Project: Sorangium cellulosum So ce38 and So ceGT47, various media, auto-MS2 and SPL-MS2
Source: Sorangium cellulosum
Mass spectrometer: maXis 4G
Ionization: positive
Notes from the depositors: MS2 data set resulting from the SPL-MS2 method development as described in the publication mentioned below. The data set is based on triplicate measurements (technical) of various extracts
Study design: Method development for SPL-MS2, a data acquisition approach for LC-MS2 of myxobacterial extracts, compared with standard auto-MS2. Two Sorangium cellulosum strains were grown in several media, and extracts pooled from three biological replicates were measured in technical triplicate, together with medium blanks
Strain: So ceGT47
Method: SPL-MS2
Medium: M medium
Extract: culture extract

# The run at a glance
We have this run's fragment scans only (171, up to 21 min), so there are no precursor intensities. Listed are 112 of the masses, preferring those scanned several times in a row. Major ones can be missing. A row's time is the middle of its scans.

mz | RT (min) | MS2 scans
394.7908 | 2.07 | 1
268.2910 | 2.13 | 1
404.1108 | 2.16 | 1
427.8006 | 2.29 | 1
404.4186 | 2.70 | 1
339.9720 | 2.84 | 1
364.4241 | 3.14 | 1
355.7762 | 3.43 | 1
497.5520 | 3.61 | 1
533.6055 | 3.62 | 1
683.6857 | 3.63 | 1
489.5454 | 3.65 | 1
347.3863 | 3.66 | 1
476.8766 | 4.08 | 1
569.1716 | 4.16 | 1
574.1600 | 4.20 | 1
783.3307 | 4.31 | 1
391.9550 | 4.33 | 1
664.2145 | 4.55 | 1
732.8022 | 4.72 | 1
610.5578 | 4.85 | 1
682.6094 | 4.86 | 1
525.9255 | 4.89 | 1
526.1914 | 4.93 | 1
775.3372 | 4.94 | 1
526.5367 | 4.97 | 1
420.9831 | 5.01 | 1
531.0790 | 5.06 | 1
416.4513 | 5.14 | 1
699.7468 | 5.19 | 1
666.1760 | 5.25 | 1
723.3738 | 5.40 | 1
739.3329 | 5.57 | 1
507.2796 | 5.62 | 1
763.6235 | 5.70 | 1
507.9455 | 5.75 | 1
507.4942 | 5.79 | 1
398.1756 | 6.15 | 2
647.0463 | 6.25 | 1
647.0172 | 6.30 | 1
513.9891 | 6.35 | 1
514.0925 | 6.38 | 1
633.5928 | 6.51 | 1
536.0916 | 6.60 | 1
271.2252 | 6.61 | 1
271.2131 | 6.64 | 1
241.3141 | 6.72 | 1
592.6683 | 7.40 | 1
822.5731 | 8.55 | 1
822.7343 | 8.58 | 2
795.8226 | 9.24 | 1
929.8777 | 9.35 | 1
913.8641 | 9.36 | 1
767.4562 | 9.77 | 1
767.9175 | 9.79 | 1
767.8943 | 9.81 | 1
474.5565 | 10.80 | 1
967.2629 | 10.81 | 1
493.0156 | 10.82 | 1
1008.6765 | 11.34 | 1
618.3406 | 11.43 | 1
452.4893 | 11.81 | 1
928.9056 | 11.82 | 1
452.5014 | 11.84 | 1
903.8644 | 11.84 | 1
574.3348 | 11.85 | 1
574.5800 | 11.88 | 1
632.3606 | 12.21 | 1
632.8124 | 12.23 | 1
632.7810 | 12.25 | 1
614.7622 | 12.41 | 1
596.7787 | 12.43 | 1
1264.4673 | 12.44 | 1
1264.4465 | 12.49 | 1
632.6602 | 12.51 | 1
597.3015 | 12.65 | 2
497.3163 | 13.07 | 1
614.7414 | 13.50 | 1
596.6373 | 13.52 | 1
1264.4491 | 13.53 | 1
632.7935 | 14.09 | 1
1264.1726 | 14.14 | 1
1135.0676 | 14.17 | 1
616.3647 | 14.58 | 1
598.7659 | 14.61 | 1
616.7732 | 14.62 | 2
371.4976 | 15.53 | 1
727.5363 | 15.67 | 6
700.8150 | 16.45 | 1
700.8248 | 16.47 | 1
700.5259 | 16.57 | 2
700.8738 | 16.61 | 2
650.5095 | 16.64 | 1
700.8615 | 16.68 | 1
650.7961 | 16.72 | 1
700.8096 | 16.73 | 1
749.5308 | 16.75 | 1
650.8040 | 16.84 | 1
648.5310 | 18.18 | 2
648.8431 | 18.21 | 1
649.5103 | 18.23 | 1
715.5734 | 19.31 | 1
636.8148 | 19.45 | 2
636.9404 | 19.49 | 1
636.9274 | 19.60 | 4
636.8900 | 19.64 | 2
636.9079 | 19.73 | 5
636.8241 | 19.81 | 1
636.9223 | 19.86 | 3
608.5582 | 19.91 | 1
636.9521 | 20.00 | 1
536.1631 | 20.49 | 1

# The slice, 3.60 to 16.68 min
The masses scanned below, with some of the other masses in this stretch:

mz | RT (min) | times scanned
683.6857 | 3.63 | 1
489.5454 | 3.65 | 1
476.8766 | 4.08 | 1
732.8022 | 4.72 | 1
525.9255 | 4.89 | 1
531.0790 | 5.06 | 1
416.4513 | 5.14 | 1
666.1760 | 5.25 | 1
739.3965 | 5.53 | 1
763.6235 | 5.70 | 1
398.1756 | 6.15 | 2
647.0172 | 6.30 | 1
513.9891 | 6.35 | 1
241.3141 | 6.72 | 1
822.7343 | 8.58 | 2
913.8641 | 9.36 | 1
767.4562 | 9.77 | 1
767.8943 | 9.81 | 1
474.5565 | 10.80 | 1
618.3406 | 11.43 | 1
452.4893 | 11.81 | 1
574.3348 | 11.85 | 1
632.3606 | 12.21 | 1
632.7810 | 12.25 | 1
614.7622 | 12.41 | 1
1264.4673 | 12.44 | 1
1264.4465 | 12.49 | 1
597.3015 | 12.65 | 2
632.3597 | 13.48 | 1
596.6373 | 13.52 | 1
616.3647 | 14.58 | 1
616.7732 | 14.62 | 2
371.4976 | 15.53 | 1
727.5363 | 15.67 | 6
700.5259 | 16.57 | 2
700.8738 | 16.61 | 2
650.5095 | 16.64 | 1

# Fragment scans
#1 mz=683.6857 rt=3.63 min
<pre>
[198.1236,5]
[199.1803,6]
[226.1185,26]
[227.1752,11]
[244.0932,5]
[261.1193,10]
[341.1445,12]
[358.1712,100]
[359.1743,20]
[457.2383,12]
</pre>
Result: Formula candidates: C44H91O4+ 0.08. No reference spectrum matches.

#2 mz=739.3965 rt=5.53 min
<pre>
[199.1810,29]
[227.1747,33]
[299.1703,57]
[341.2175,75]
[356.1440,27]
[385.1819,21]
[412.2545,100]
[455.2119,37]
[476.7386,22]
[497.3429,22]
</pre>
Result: No formula scored well. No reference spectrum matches.

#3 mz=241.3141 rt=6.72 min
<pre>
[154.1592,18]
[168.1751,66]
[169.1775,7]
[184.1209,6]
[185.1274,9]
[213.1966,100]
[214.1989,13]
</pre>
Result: No formula scored well. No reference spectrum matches.

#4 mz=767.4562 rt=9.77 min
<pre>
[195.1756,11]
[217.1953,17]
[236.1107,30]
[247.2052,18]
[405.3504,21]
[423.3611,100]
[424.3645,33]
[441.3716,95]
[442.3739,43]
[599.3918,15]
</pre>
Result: Likely Soyasaponin IV, CC1(C)CC(O)C2(C)CCC3(C)C(=CCC4C5(C)CCC(OC6OC(C(=O)O)C(O)C(O)C6OC6OCC(O)C(O)C6O)C(C)(CO)C5CCC43C)C2C1 or a close isomer (C41H66O13, [M+H]+). Confidence 0.81.
Assigned peaks:
- m/z 195.1756 C13H23O+
- m/z 217.1953 C16H25+
- m/z 247.2052 C17H27O+
- m/z 405.3504 C30H45+
- m/z 423.3611 C30H47O+
- m/z 441.3716 C30H49O2+
- m/z 599.3918 C36H55O7+
Chance of each structure for C41H66O13 [M+H]+:
- Soyasaponin IV, CC1(C)CC(O)C2(C)CCC3(C)C(=CCC4C5(C)CCC(OC6OC(C(=O)O)C(O)C(O)C6OC6OCC(O)C(O)C6O)C(C)(CO)C5CCC43C)C2C1: 0.30
- CC1(C)CC(O)C2(C)CCC3(C)C(=CCC4C5(C)CCC(OC6OC(C(=O)O)C(O)C(O)C6OC6OC(CO)C(O)C6O)C(C)(CO)C5CCC43C)C2C1: 0.05
- something else: 0.65

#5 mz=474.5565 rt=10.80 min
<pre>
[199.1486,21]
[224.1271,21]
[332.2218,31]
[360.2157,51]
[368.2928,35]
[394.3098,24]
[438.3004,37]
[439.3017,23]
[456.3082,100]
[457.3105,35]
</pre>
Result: No formula scored well. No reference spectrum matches.

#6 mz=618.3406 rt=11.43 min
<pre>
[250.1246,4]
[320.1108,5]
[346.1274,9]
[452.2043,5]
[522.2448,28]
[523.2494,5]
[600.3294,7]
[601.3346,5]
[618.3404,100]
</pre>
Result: C38H46F2NO4+ fits the precursor's mass; [M+H]+ of C38H45F2NO4. Structure not assigned.
Assigned peaks:
- m/z 320.1108 C17H16F2NO3+
- m/z 346.1274 C19H18F2NO3+
- m/z 452.2043 C27H28F2NO3+
- m/z 522.2448 C31H34F2NO4+ (C7H12 lost)
- m/z 600.3294 C38H44F2NO3+ (H2O lost)
- m/z 601.3346 C38H45F2NO3+•
- m/z 618.3404 C38H46F2NO4+ precursor

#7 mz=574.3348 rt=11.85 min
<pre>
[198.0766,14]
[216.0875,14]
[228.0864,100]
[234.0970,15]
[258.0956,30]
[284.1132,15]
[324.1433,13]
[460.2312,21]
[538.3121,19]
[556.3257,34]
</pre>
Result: Formula only (level 4): C32H47NO8, [M+H]+.
Assigned peaks:
- m/z 198.0766 C9H12NO4+
- m/z 216.0875 C9H14NO5+
- m/z 228.0864 C10H14NO5+
- m/z 234.0970 C9H16NO6+
- m/z 258.0956 C11H16NO6+
- m/z 284.1132 C13H18NO6+
- m/z 324.1433 C16H22NO6+
- m/z 460.2312 C25H34NO7+
- m/z 538.3121 C32H44NO6+ (2 H2O lost)
- m/z 556.3257 C32H46NO7+ (H2O lost)

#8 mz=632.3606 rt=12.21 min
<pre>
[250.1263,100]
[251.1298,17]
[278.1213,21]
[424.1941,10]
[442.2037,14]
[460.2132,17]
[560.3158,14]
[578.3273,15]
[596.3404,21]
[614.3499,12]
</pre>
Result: Likely formula C35H53NO7S ([M+H]+, ion C35H54NO7S+). Confidence 0.96.
Assigned peaks:
- m/z 250.1263 C14H20NOS+
- m/z 424.1941 C22H32O6S+•
- m/z 442.2037 C25H32NO4S+
- m/z 460.2132 C25H34NO5S+
- m/z 578.3273 C35H48NO4S+ (3 H2O lost)
- m/z 596.3404 C35H50NO5S+ (2 H2O lost)
- m/z 614.3499 C35H52NO6S+ (H2O lost)

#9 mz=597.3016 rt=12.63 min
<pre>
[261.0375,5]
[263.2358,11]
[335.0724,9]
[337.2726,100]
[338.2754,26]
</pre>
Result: Probably LPI 18:2, C27H49O12P, as [M+H]+. Confidence 0.81.
Assigned peaks:
- m/z 263.2358 C18H31O+
- m/z 335.0724 C9H20O11P+
- m/z 337.2726 C21H37O3+

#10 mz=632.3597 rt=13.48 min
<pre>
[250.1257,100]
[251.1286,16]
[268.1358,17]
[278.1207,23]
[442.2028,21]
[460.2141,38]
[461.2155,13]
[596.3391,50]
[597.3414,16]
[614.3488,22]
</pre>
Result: Likely formula C35H53NO7S ([M+H]+, ion C35H54NO7S+). Confidence 0.98.
Assigned peaks:
- m/z 250.1257 C14H20NOS+
- m/z 268.1358 C14H22NO2S+
- m/z 278.1207 C15H20NO2S+
- m/z 442.2028 C25H32NO4S+
- m/z 460.2141 C25H34NO5S+
- m/z 596.3391 C35H50NO5S+ (2 H2O lost)
- m/z 614.3488 C35H52NO6S+ (H2O lost)
Chance of each structure for C35H53NO7S [M+H]+:
- Thuggacin A, CC=C(C)C=C(C)C(O)C(C)C(O)C(O)C1CC=CC=CC(O)CC(O)C(C)c2nc(cs2)C=C(CCCCCC)C(=O)O1: 0.06
- Thuggacin B, CC=C(C)C=C(C)C(O)C(C)C(O)C1OC(=O)C(CCCCCC)=Cc2csc(n2)C(C)C(O)CC(O)C=CC=CCC1O: 0.06
- something else: 0.88

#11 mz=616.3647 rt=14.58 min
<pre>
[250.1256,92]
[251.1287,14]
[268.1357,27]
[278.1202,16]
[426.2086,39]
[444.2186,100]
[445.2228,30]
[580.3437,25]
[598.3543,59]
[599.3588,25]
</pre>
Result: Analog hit: Thuggacin A | CC=C(C)C=C(C)C(O)C(C)C(O)C(O)C1CC=CC=CC(O)CC(O)C(C)c2nc(cs2)C=C(CCCCCC)C(=O)O1 | [M+H]+ | delta -15.9949 | -O. That gives C35H53NO6S ([M+H]+). Reads as one oxygen fewer (a deoxy form).
Assigned peaks:
- m/z 250.1256 C14H20NOS+
- m/z 268.1357 C14H22NO2S+
- m/z 278.1202 C15H20NO2S+
- m/z 426.2086 C25H32NO3S+
- m/z 444.2186 C25H34NO4S+
- m/z 580.3437 C35H50NO4S+ (2 H2O lost)
- m/z 598.3543 C35H52NO5S+ (H2O lost)

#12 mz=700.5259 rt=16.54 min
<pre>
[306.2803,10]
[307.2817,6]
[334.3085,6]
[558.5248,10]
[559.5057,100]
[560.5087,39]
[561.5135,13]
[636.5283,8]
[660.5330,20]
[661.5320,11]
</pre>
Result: Likely formula C39H74NO7P ([M+H]+, ion C39H75NO7P+). Confidence 0.94.
Assigned peaks:
- m/z 306.2803 C20H36NO+
- m/z 334.3085 C22H40NO+
- m/z 558.5248 C37H68NO2+
- m/z 559.5057 C37H67O3+

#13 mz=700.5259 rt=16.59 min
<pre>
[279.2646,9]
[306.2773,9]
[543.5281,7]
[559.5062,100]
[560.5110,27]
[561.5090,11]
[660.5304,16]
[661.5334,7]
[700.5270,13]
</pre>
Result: Likely formula C39H74NO7P ([M+H]+, ion C39H75NO7P+). Confidence 0.97.
Assigned peaks:
- m/z 306.2773 C20H36NO+
- m/z 559.5062 C37H67O3+
- m/z 700.5270 C39H75NO7P+ precursor

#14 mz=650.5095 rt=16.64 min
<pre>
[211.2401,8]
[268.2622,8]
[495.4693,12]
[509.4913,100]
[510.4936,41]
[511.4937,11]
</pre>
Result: Composition C35H73NO7P+; not identified further. Confidence 0.99.
Assigned peaks:
- m/z 268.2622 C17H34NO+
- m/z 509.4913 C33H65O3+

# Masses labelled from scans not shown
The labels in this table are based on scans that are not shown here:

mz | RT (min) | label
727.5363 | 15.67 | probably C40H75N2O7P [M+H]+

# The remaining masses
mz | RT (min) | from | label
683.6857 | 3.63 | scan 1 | unlabelled
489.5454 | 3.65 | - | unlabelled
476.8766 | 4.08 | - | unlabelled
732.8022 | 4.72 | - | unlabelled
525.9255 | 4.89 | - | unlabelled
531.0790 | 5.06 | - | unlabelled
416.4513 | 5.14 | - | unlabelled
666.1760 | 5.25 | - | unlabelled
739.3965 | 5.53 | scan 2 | unlabelled
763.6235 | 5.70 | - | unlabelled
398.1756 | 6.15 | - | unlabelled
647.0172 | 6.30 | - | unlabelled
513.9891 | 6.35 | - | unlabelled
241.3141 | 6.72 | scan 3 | unlabelled
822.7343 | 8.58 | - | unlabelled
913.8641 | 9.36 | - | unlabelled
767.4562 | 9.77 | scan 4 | likely Soyasaponin IV or an isomer, C41H66O13 [M+H]+
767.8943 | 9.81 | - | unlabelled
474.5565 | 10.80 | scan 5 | unlabelled
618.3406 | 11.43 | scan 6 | probably C38H45F2NO4 [M+H]+
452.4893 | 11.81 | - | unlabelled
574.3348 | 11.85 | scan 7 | probably C32H47NO8 [M+H]+
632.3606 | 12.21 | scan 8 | probably C35H53NO7S [M+H]+
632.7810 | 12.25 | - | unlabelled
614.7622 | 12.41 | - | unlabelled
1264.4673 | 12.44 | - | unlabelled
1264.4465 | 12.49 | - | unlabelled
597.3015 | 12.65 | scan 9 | likely LPI 18:2, C27H49O12P [M+H]+
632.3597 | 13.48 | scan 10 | probably C35H53NO7S [M+H]+
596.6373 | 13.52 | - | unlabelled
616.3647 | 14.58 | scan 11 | probably C35H53NO6S [M+H]+
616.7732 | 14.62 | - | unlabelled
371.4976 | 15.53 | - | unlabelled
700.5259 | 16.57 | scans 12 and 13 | probably C39H74NO7P [M+H]+
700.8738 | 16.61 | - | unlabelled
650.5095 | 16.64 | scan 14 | C35H73NO7P+